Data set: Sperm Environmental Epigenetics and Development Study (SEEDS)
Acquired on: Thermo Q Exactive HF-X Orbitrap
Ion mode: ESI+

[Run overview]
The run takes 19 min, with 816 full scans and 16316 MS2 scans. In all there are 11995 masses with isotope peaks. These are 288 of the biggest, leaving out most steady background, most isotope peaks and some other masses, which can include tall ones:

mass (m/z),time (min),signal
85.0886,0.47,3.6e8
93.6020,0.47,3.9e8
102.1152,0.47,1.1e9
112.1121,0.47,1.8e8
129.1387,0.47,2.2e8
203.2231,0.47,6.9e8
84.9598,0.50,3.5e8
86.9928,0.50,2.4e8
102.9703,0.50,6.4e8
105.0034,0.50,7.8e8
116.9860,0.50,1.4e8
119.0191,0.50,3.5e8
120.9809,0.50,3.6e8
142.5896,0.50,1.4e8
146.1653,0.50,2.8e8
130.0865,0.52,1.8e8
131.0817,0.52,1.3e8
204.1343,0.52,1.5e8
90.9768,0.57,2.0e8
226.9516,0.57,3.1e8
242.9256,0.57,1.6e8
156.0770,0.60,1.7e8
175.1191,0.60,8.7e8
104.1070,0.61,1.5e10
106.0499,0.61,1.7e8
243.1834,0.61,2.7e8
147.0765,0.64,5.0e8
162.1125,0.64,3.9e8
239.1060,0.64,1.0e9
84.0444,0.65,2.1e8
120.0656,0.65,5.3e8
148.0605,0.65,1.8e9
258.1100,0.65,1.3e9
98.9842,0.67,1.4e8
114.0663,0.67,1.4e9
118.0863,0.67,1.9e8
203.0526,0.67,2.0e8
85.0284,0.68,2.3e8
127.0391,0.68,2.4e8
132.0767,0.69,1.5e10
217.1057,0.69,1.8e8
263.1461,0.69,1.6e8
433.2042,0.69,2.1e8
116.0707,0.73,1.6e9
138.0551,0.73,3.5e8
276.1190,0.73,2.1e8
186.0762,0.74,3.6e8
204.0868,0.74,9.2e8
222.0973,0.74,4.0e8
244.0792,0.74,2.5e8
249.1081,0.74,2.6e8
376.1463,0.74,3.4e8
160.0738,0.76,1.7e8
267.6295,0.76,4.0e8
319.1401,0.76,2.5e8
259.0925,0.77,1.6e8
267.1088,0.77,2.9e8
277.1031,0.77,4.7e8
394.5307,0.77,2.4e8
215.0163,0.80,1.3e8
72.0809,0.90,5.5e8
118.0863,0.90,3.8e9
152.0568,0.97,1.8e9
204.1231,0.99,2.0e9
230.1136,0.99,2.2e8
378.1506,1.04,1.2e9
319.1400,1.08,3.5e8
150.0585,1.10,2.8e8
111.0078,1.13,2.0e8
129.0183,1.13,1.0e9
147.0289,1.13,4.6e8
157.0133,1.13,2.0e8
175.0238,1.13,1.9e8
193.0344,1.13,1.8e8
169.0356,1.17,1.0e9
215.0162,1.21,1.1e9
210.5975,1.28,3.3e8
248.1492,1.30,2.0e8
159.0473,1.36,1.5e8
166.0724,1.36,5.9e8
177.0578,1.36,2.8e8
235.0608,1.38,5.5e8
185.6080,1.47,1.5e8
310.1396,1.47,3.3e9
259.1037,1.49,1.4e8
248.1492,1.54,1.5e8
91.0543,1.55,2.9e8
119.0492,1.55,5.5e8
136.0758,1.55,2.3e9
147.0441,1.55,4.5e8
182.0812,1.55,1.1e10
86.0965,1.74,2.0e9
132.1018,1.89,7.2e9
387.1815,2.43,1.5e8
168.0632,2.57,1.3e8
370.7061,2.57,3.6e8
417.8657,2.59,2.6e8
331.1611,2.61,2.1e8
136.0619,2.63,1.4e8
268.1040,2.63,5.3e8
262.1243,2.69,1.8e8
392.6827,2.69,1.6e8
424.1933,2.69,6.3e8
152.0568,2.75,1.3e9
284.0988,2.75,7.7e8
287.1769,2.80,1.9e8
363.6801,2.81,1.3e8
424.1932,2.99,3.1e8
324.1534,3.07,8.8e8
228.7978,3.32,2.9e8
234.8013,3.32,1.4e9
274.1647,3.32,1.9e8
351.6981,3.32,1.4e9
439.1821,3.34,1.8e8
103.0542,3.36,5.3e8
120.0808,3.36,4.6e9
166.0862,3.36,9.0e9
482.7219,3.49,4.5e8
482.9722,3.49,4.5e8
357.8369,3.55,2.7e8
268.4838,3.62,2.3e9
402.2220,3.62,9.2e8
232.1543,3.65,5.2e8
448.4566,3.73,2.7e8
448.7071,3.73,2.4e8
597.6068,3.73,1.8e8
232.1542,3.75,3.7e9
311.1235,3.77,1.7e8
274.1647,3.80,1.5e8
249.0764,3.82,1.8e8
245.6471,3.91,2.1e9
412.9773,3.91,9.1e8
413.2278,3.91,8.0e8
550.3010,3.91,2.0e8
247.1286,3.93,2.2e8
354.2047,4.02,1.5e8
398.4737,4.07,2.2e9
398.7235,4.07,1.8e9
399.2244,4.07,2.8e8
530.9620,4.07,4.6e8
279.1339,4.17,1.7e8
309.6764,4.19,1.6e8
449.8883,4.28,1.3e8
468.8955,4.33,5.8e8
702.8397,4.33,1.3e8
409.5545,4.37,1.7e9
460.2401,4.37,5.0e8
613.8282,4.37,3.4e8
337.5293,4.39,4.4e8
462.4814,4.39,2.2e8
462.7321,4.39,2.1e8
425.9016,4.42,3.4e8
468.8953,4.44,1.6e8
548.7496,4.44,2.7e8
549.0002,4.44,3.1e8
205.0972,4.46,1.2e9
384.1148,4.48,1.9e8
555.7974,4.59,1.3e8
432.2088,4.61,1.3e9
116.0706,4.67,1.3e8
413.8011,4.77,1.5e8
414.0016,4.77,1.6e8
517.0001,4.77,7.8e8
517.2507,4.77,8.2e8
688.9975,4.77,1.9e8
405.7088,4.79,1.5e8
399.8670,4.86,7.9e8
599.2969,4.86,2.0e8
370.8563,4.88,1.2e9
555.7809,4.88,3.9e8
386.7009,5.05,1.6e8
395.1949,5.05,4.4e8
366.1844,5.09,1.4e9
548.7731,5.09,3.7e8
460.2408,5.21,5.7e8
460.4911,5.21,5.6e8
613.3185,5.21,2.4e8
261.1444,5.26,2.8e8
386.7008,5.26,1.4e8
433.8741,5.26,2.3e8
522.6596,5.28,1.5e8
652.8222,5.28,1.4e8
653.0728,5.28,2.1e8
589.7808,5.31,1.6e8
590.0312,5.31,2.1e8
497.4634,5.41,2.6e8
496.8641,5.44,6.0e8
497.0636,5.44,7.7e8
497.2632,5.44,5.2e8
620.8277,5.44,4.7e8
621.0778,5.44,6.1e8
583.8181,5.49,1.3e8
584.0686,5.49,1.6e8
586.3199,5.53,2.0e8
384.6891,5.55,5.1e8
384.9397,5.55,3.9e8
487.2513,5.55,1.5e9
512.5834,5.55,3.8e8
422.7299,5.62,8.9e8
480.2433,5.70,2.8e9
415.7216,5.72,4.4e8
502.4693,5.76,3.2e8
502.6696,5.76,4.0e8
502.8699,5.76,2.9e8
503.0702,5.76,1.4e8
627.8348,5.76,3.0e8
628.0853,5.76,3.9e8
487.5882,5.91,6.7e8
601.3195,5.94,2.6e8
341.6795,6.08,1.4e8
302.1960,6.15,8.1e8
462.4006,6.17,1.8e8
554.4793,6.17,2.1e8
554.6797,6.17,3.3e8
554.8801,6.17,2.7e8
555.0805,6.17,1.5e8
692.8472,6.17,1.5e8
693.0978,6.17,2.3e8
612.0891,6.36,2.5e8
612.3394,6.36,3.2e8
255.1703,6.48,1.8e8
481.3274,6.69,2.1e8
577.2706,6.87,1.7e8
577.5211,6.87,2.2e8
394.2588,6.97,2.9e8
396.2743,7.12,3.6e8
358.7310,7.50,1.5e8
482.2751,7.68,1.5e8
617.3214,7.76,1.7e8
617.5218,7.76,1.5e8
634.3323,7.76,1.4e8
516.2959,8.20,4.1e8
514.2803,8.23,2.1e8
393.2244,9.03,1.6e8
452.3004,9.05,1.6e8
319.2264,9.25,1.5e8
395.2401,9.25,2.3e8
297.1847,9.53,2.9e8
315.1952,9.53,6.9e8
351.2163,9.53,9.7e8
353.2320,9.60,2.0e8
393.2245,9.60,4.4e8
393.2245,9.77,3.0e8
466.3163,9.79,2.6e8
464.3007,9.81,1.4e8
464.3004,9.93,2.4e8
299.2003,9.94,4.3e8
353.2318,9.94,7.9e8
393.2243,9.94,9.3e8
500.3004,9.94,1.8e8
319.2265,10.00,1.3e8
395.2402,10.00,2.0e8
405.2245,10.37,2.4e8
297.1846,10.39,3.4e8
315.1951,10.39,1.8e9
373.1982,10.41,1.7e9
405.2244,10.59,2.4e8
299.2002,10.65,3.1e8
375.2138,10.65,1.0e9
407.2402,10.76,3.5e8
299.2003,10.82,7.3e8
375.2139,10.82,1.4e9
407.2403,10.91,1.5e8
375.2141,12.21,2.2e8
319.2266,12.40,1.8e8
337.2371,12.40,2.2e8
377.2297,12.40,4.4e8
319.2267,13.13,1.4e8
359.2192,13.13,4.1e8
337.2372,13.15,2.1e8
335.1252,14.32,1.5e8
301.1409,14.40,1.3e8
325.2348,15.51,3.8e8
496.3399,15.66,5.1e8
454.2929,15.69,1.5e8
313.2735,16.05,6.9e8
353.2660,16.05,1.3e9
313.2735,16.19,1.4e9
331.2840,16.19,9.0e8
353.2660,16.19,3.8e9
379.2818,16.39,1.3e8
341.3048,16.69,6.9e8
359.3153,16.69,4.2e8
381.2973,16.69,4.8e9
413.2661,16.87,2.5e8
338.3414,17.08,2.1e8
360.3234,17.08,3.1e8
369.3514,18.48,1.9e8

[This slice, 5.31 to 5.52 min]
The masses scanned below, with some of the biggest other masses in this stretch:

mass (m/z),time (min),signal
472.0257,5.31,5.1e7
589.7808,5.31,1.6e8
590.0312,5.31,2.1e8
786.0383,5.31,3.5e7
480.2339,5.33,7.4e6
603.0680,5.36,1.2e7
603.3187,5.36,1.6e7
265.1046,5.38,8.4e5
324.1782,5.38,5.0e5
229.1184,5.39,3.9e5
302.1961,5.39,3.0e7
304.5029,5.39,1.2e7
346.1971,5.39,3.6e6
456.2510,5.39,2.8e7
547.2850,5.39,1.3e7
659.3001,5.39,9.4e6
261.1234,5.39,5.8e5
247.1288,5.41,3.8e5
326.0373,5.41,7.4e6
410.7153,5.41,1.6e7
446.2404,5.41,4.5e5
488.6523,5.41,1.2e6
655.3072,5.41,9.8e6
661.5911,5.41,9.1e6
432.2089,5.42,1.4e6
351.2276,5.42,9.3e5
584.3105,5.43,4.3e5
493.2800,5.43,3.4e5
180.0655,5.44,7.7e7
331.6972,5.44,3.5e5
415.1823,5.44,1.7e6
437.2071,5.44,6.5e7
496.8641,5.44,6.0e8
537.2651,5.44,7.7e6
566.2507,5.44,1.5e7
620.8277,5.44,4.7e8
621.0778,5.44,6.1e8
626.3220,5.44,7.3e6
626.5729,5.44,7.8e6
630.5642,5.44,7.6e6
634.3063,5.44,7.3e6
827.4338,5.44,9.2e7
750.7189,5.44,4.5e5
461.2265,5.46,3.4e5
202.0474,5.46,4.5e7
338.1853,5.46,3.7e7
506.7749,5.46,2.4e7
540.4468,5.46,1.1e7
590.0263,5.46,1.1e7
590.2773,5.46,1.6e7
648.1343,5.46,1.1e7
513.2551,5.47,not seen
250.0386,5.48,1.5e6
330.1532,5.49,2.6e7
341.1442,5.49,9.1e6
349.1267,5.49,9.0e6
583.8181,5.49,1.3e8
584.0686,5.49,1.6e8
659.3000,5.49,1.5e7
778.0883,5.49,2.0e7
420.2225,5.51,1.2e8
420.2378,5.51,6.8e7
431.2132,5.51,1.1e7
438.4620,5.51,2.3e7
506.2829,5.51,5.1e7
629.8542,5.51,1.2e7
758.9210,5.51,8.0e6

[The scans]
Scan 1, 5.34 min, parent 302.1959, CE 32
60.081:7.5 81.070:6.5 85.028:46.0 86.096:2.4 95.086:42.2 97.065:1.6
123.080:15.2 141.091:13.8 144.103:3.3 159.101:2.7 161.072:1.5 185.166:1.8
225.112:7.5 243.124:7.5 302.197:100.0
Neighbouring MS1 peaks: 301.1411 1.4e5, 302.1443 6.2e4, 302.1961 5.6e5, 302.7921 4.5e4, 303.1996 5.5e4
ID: Lipid: CAR 8:1;O (C15H27NO5, [M+H]+).
Peak assignments: m/z 302.197 C15H28NO5+ (precursor); m/z 225.112 C12H17O4+; m/z 159.101 C8H15O3+; m/z 144.103 C7H14NO2+; m/z 141.091 C8H13O2+; m/z 123.080 C8H11O+; m/z 95.086 C7H11+; m/z 86.096 C5H12N+; m/z 85.028 C4H5O2+; m/z 81.070 C6H9+; m/z 60.081 C3H10N+

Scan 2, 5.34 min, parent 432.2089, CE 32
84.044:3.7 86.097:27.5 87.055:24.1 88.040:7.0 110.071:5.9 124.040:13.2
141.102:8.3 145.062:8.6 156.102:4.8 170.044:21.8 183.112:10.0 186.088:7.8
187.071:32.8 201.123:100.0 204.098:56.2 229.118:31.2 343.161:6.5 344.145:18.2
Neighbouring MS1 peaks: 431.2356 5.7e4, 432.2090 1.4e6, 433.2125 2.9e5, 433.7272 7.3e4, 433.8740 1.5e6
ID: C17H30N5O8+; most likely C17H29N5O8 as [M+H]+. No structure assigned. Estimated probability 1.00.
Peak assignments: m/z 344.145 C14H22N3O7+; m/z 343.161 C14H23N4O6+; m/z 229.118 C10H17N2O4+; m/z 204.098 C7H14N3O4+; m/z 201.123 C9H17N2O3+; m/z 187.071 C7H11N2O4+; m/z 186.088 C7H12N3O3+; m/z 183.112 C9H15N2O2+; m/z 170.044 C7H8NO4+; m/z 156.102 C8H14NO2+; m/z 145.062 C5H9N2O3+; m/z 141.102 C7H13N2O+; m/z 124.040 C6H6NO2+; m/z 110.071 C5H8N3+; m/z 88.040 C3H6NO2+; m/z 87.055 C3H7N2O+; m/z 86.097 C5H12N+

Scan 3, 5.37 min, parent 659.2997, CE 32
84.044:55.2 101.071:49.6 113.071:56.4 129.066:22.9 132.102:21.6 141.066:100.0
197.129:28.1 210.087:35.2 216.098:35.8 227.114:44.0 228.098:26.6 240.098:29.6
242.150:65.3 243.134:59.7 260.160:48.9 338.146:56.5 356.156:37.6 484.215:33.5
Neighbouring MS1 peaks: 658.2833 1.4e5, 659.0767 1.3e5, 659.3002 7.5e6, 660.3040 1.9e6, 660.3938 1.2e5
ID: By mass alone: 141.066 C6H9N2O2+, 132.102 C6H14NO2+, 129.066 C5H9N2O2+, 113.071 C5H9N2O+, 101.071 C4H9N2O+, 84.044 C4H6NO+.

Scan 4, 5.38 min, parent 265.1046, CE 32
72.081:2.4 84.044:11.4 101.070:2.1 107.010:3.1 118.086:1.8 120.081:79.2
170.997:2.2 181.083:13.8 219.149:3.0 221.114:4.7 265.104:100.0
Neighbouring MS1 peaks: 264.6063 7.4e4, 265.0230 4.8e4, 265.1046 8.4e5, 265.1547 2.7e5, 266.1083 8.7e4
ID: By mass alone: 120.081 C8H10N+, 84.044 C4H6NO+.

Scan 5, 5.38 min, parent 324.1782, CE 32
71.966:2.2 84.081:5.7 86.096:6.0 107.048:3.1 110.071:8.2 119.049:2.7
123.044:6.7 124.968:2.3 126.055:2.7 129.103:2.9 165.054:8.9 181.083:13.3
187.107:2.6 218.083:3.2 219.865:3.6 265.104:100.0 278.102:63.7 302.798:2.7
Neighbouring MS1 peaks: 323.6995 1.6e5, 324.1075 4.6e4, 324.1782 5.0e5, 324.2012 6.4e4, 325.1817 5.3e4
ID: C15H27NNaO5+; most likely C15H27NO5 as [M+Na]+. No structure assigned. Estimated probability 0.95. Likely class: Fatty Acyls.
Peak assignments: m/z 265.104 C12H18NaO5+; m/z 181.083 C8H14NaO3+; m/z 165.054 C9H9O3+; m/z 123.044 C7H7O2+; m/z 86.096 C5H12N+; m/z 84.081 C5H10N+

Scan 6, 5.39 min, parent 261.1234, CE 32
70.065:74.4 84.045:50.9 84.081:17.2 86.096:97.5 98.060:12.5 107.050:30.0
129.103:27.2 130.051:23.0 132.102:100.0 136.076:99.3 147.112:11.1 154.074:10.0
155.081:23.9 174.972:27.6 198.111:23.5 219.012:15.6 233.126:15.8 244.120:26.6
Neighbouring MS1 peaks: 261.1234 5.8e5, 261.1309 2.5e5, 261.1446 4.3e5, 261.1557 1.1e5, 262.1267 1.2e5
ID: Tentative formulas, best first: C14H17N2O3+, score 0.83. Top candidate: [M+H]+ of C14H16N2O3. Under C14H17N2O3+: assigned product ions: 155.081 C7H11N2O2+, 136.076 C8H10NO+, 130.051 C5H8NO3+, 107.050 C7H7O+, 98.060 C5H8NO+, 86.096 C5H12N+, 84.081 C5H10N+, 84.045 C4H6NO+, 70.065 C4H8N+. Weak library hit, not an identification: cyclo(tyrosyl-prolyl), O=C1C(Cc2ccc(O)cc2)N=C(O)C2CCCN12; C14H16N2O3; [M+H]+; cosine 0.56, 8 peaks. The spectrum may be mixed.

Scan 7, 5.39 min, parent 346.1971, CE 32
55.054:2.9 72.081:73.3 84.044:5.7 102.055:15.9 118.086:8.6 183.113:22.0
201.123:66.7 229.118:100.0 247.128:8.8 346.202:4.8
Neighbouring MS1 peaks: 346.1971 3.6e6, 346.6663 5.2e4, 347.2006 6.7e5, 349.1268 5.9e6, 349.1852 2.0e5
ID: C15H28N3O6+; most likely C15H27N3O6 as [M+H]+. No structure assigned. Estimated probability 1.00.
Peak assignments: m/z 247.128 C10H19N2O5+; m/z 229.118 C10H17N2O4+; m/z 201.123 C9H17N2O3+; m/z 183.113 C9H15N2O2+; m/z 118.086 C5H12NO2+; m/z 102.055 C4H8NO2+; m/z 84.044 C4H6NO+; m/z 72.081 C4H10N+
Structure candidates for C15H27N3O6 [M+H]+, most likely first: Val-Glu-Val, CC(C)C(N)C(=O)NC(CCC(=O)O)C(=O)NC(C(=O)O)C(C)C (0.28); Glu-Val-Val, CC(C)C(NC(=O)C(NC(=O)C(N)CCC(=O)O)C(C)C)C(=O)O (0.10); other (0.62)

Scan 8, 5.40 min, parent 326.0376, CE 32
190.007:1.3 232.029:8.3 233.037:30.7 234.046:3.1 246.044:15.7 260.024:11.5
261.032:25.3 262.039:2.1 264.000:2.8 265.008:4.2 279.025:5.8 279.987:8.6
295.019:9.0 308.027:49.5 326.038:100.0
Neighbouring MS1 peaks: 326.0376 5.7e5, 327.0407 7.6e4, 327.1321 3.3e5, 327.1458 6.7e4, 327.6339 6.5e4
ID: Likely Urothion, CSc1c(C(O)CO)sc2nc3nc(N)[nH]c(=O)c3nc12 (C11H11N5O3S2, [M+H]+). Estimated probability 0.76. Likely class: Pteridines and derivatives.
Peak assignments: m/z 326.038 C11H12N5O3S2+ (precursor); m/z 308.027 C11H10N5O2S2+; m/z 295.019 C10H9N5O2S2+•; m/z 279.025 C10H9N5OS2+•; m/z 264.000 C9H6N5OS2+; m/z 262.039 C10H8N5O2S+; m/z 261.032 C10H7N5O2S+•; m/z 260.024 C10H6N5O2S+; m/z 246.044 C10H8N5OS+; m/z 233.037 C9H7N5OS+•; m/z 232.029 C9H6N5OS+
Structure candidates for C11H11N5O3S2 [M+H]+, most likely first: Urothion, CSc1c(C(O)CO)sc2nc3nc(N)[nH]c(=O)c3nc12 (0.76); other (0.24)

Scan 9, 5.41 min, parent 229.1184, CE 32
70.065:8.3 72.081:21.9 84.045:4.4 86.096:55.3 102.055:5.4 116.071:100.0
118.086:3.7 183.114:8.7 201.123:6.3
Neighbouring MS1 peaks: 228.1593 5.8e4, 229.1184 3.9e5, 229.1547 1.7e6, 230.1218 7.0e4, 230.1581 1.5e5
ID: Comes out with scan 7, which has this ion among its fragments, so it may be a piece formed before the scan. Going by this scan only: C10H17N2O4+; most likely C10H16N2O4 as [M+H]+. No structure assigned. Estimated probability 0.90. The spectrum may be mixed.
Peak assignments: m/z 201.123 C9H17N2O3+; m/z 183.114 C9H15N2O2+; m/z 116.071 C5H10NO2+; m/z 102.055 C4H8NO2+; m/z 86.096 C5H12N+; m/z 84.045 C4H6NO+; m/z 72.081 C4H10N+; m/z 70.065 C4H8N+
Structure candidates for C10H16N2O4 [M+H]+, most likely first: Pyroglutamylvaline, CC(C)C(NC(=O)C1CCC(=O)N1)C(=O)O (0.12); Hydroxyprolyl-Proline, O=C(O)C1CCCN1C(=O)C1CC(O)CN1 (0.03); CC(C)C(N)C(=O)N1C(=O)CCC1C(=O)O (0.03); other (0.82)

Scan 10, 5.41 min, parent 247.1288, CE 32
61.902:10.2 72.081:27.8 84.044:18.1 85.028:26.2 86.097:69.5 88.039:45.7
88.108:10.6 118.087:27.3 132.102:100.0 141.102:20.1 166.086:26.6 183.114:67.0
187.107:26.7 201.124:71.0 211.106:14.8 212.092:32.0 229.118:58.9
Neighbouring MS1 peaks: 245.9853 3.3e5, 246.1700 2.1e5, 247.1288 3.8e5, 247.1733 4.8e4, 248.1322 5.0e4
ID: C10H19N2O5+; most likely C10H18N2O5 as [M+H]+. No structure assigned. Estimated probability 0.95. Likely class: Carboxylic acids and derivatives.
Peak assignments: m/z 229.118 C10H17N2O4+; m/z 212.092 C10H14NO4+; m/z 201.124 C9H17N2O3+; m/z 183.114 C9H15N2O2+; m/z 166.086 C9H12NO2+; m/z 141.102 C7H13N2O+; m/z 132.102 C6H14NO2+; m/z 118.087 C5H12NO2+; m/z 88.039 C3H6NO2+; m/z 86.097 C5H12N+; m/z 85.028 C4H5O2+; m/z 84.044 C4H6NO+; m/z 72.081 C4H10N+

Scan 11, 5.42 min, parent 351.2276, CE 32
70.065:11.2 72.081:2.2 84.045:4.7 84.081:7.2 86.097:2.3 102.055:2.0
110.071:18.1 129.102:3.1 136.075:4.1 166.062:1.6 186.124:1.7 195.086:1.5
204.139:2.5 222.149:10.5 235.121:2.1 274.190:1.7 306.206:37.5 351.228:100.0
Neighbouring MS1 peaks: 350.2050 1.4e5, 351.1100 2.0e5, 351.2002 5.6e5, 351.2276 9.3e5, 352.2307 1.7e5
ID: Losses from the precursor: CH3NO to 306.206. By mass alone: 129.102 C6H13N2O+, 110.071 C5H8N3+, 102.055 C4H8NO2+, 86.097 C5H12N+, 84.081 C5H10N+, 84.045 C4H6NO+, 72.081 C4H10N+, 70.065 C4H8N+.

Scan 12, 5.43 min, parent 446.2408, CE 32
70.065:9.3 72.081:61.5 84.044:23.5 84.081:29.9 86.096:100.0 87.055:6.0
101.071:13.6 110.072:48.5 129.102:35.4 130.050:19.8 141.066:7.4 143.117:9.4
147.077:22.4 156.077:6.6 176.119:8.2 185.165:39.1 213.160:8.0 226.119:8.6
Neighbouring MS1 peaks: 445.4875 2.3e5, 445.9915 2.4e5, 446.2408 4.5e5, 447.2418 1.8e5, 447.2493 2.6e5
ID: By mass alone: 156.077 C6H10N3O2+, 147.077 C5H11N2O3+, 141.066 C6H9N2O2+, 130.050 C5H8NO3+, 129.102 C6H13N2O+, 110.072 C5H8N3+, 101.071 C4H9N2O+, 87.055 C3H7N2O+, 86.096 C5H12N+, 84.081 C5H10N+, 84.044 C4H6NO+, 72.081 C4H10N+, 70.065 C4H8N+.

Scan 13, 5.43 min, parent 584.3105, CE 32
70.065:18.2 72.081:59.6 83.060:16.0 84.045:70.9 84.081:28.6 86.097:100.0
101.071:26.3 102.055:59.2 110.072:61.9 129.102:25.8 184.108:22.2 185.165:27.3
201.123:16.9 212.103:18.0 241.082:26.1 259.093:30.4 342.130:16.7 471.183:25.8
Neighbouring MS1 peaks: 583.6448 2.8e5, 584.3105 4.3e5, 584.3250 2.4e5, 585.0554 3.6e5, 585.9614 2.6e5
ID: By mass alone: 129.102 C6H13N2O+, 110.072 C5H8N3+, 102.055 C4H8NO2+, 101.071 C4H9N2O+, 86.097 C5H12N+, 84.081 C5H10N+, 84.045 C4H6NO+, 83.060 C4H7N2+, 72.081 C4H10N+, 70.065 C4H8N+. Tentative formulas, best first: C27H46N5O7S+, score 0.24. The spectrum may be mixed.

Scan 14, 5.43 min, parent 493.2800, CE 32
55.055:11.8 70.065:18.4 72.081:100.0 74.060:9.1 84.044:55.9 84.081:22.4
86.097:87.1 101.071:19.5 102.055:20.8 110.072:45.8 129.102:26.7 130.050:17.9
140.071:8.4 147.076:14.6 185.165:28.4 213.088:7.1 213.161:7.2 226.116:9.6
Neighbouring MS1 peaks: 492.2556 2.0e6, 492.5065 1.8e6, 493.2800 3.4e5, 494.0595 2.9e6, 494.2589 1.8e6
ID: Ion formula probably C20H39N6O8+. What was isolated is the M+2 isotope of that ion. Estimated probability 0.72. The spectrum may be mixed.

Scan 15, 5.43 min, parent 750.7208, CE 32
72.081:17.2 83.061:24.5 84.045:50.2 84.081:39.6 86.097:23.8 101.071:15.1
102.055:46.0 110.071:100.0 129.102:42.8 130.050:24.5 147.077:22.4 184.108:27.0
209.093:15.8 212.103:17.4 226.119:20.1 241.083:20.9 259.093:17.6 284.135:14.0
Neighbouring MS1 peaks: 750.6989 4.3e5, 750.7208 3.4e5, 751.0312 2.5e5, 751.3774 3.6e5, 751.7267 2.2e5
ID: By mass alone: 147.077 C5H11N2O3+, 130.050 C5H8NO3+, 129.102 C6H13N2O+, 110.071 C5H8N3+, 102.055 C4H8NO2+, 101.071 C4H9N2O+, 86.097 C5H12N+, 84.081 C5H10N+, 84.045 C4H6NO+, 83.061 C4H7N2+, 72.081 C4H10N+. The spectrum may be mixed.

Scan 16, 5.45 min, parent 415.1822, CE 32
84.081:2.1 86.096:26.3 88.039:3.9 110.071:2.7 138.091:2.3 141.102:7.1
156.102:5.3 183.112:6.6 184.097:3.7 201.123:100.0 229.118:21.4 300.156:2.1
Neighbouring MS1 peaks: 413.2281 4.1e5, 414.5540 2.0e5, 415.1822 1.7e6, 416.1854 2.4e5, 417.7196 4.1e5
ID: Ion formula probably C17H27N4O8+. Estimated probability 0.60.
Peak assignments: m/z 229.118 C10H17N2O4+; m/z 201.123 C9H17N2O3+; m/z 183.112 C9H15N2O2+; m/z 156.102 C8H14NO2+; m/z 141.102 C7H13N2O+; m/z 86.096 C5H12N+
Structure candidates, most likely first: CC(C)CC1NC(=O)C(CC(=O)O)NC(=O)C(C)NC(=O)C(CC(=O)O)NC1=O as [M+H]+ (in silico) (0.05); CC(C)CC(NC(=O)C(N)CC(=O)O)C(=O)NC(CC(=O)O)C(=O)NC(C)C(=O)O as [M+H-H2O]+ (in silico) (0.03); CC(C)CC1NC(=O)C(CC(=O)O)NC(=O)C(CC(=O)O)NC(=O)C(C)NC1=O as [M+H]+ (in silico) (0.03); other (0.89)

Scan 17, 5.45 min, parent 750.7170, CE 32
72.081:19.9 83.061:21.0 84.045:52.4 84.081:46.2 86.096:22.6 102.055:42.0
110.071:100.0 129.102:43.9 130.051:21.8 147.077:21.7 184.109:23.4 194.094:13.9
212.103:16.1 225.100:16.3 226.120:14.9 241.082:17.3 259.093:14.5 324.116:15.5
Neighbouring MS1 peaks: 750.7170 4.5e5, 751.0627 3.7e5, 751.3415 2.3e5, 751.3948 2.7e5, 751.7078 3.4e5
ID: By mass alone: 147.077 C5H11N2O3+, 110.071 C5H8N3+, 102.055 C4H8NO2+, 86.096 C5H12N+, 84.081 C5H10N+, 84.045 C4H6NO+, 83.061 C4H7N2+, 72.081 C4H10N+. The spectrum may be mixed.

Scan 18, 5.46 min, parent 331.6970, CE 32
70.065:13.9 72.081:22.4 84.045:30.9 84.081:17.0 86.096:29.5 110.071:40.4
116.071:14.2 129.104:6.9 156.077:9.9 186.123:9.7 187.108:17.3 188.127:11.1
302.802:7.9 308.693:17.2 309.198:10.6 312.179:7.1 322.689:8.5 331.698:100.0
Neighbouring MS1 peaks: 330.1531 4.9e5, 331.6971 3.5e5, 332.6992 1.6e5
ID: By mass alone: 116.071 C5H10NO2+, 110.071 C5H8N3+, 86.096 C5H12N+, 84.081 C5H10N+, 84.045 C4H6NO+, 72.081 C4H10N+, 70.065 C4H8N+.

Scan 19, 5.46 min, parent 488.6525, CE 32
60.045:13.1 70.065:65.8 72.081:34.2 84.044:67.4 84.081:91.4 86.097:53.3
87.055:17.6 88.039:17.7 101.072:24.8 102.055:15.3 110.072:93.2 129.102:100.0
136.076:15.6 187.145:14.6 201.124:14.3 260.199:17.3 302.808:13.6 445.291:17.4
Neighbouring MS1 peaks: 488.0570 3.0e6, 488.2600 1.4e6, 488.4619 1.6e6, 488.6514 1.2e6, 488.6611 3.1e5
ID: By mass alone: 136.076 C8H10NO+, 129.102 C6H13N2O+, 110.072 C5H8N3+, 102.055 C4H8NO2+, 101.072 C4H9N2O+, 88.039 C3H6NO2+, 87.055 C3H7N2O+, 86.097 C5H12N+, 84.081 C5H10N+, 84.044 C4H6NO+, 72.081 C4H10N+, 70.065 C4H8N+, 60.045 C2H6NO+. The spectrum may be mixed.

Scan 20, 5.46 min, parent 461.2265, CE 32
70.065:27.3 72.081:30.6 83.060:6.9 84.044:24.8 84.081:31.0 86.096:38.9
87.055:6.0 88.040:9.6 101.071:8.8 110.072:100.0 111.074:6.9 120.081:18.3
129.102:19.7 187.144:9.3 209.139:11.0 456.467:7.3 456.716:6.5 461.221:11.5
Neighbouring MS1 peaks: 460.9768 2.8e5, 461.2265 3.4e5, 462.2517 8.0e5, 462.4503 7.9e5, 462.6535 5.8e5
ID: By mass alone: 129.102 C6H13N2O+, 120.081 C8H10N+, 110.072 C5H8N3+, 101.071 C4H9N2O+, 88.040 C3H6NO2+, 87.055 C3H7N2O+, 86.096 C5H12N+, 84.081 C5H10N+, 84.044 C4H6NO+, 83.060 C4H7N2+, 72.081 C4H10N+, 70.065 C4H8N+. The spectrum may be mixed.

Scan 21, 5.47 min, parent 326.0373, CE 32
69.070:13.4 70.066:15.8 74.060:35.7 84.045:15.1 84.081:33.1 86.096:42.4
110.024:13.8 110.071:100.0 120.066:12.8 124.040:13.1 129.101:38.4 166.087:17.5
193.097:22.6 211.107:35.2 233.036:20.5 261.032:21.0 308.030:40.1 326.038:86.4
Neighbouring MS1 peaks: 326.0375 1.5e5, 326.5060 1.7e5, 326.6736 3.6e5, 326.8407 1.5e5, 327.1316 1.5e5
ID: Likely Urothion, CSc1c(C(O)CO)sc2nc3nc(N)[nH]c(=O)c3nc12 (C11H11N5O3S2, [M+H]+). A better scan would help confirm this. Estimated probability 0.72. The spectrum may be mixed.
Peak assignments: m/z 326.038 C11H12N5O3S2+ (precursor); m/z 261.032 C10H7N5O2S+•; m/z 233.036 C9H7N5OS+•; m/z 166.087 C9H12NO2+; m/z 124.040 C6H6NO2+; m/z 110.071 C5H8N3+; m/z 110.024 C5H4NO2+; m/z 84.045 C4H6NO+; m/z 74.060 C3H8NO+; m/z 70.066 C4H8N+; m/z 69.070 C5H9+
Structure candidates for C11H11N5O3S2 [M+H]+, most likely first: Urothion, CSc1c(C(O)CO)sc2nc3nc(N)[nH]c(=O)c3nc12 (0.72); other (0.28)

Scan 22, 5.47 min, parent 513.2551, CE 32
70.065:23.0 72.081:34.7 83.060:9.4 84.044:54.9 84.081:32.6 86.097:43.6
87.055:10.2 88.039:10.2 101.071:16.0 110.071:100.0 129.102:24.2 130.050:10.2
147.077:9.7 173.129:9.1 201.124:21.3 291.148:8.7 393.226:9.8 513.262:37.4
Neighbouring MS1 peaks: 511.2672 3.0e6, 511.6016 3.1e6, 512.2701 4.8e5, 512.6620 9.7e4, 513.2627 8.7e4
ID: By mass alone: 173.129 C8H17N2O2+, 147.077 C5H11N2O3+, 130.050 C5H8NO3+, 110.071 C5H8N3+, 101.071 C4H9N2O+, 88.039 C3H6NO2+, 87.055 C3H7N2O+, 86.097 C5H12N+, 84.081 C5H10N+, 84.044 C4H6NO+, 83.060 C4H7N2+, 72.081 C4H10N+, 70.065 C4H8N+. Tentative formulas, best first: C23H37N4O9+, score 0.14.

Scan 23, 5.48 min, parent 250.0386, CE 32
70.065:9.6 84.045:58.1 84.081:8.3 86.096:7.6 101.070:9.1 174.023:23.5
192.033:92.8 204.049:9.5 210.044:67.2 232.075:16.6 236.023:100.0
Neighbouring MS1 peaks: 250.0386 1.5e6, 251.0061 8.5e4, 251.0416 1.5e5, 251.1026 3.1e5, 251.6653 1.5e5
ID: Reads as calcium adduct ion (CaC10H12NO4+). A better scan would help confirm this. Estimated probability 0.81.

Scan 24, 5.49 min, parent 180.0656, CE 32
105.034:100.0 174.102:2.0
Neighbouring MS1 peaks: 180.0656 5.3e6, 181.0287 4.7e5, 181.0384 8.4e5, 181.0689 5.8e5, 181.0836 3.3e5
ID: The ion is C9H10NO3+. Estimated probability 1.00.
Peak assignments: m/z 105.034 C7H5O+

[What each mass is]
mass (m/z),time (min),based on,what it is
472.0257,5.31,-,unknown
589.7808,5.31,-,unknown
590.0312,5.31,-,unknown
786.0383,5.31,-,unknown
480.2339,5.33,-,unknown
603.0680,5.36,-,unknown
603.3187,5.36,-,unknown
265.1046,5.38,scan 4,unknown
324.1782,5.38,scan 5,probably C15H27NO5 [M+Na]+
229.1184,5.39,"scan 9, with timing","C10H17N2O4+, probably an in-source fragment of the molecule that gives 346.1971 (C15H27N3O6)"
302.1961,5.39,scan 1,"CAR 8:1;O, C15H27NO5 [M+H]+"
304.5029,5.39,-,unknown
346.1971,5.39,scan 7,probably C15H27N3O6 [M+H]+
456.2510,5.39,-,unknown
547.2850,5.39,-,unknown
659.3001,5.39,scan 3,unknown
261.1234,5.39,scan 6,unknown
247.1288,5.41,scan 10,probably C10H18N2O5 [M+H]+
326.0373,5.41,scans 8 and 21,"likely Urothion, C11H11N5O3S2 [M+H]+"
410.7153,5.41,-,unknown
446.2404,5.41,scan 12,unknown
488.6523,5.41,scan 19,unknown
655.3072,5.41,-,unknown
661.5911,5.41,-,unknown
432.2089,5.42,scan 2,probably C17H29N5O8 [M+H]+
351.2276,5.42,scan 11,unknown
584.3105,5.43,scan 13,unknown
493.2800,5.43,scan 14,perhaps an isotope peak of C20H39N6O8+
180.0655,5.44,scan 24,C9H10NO3+
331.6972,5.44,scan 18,unknown
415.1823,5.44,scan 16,tentatively C17H27N4O8+
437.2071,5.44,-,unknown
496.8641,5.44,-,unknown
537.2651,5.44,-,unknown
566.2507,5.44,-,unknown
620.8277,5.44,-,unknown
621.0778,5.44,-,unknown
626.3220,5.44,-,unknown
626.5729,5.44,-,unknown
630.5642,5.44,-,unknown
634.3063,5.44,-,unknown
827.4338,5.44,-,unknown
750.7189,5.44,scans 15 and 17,unknown
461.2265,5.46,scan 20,unknown
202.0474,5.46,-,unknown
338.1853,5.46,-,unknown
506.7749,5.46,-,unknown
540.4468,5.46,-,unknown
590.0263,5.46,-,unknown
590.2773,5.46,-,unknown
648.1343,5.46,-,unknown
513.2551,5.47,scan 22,unknown
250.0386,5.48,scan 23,probably a calcium adduct ion
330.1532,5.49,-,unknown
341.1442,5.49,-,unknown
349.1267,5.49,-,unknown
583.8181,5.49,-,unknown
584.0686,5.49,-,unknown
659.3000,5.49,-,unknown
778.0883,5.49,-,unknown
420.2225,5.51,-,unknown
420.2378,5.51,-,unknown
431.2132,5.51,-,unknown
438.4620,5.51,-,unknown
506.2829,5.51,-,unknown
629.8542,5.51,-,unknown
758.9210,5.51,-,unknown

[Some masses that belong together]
- At 5.39 min, 2 masses probably come from one molecule, C15H27N3O6: 346.1971 [M+H]+ and 229.1184 fragment.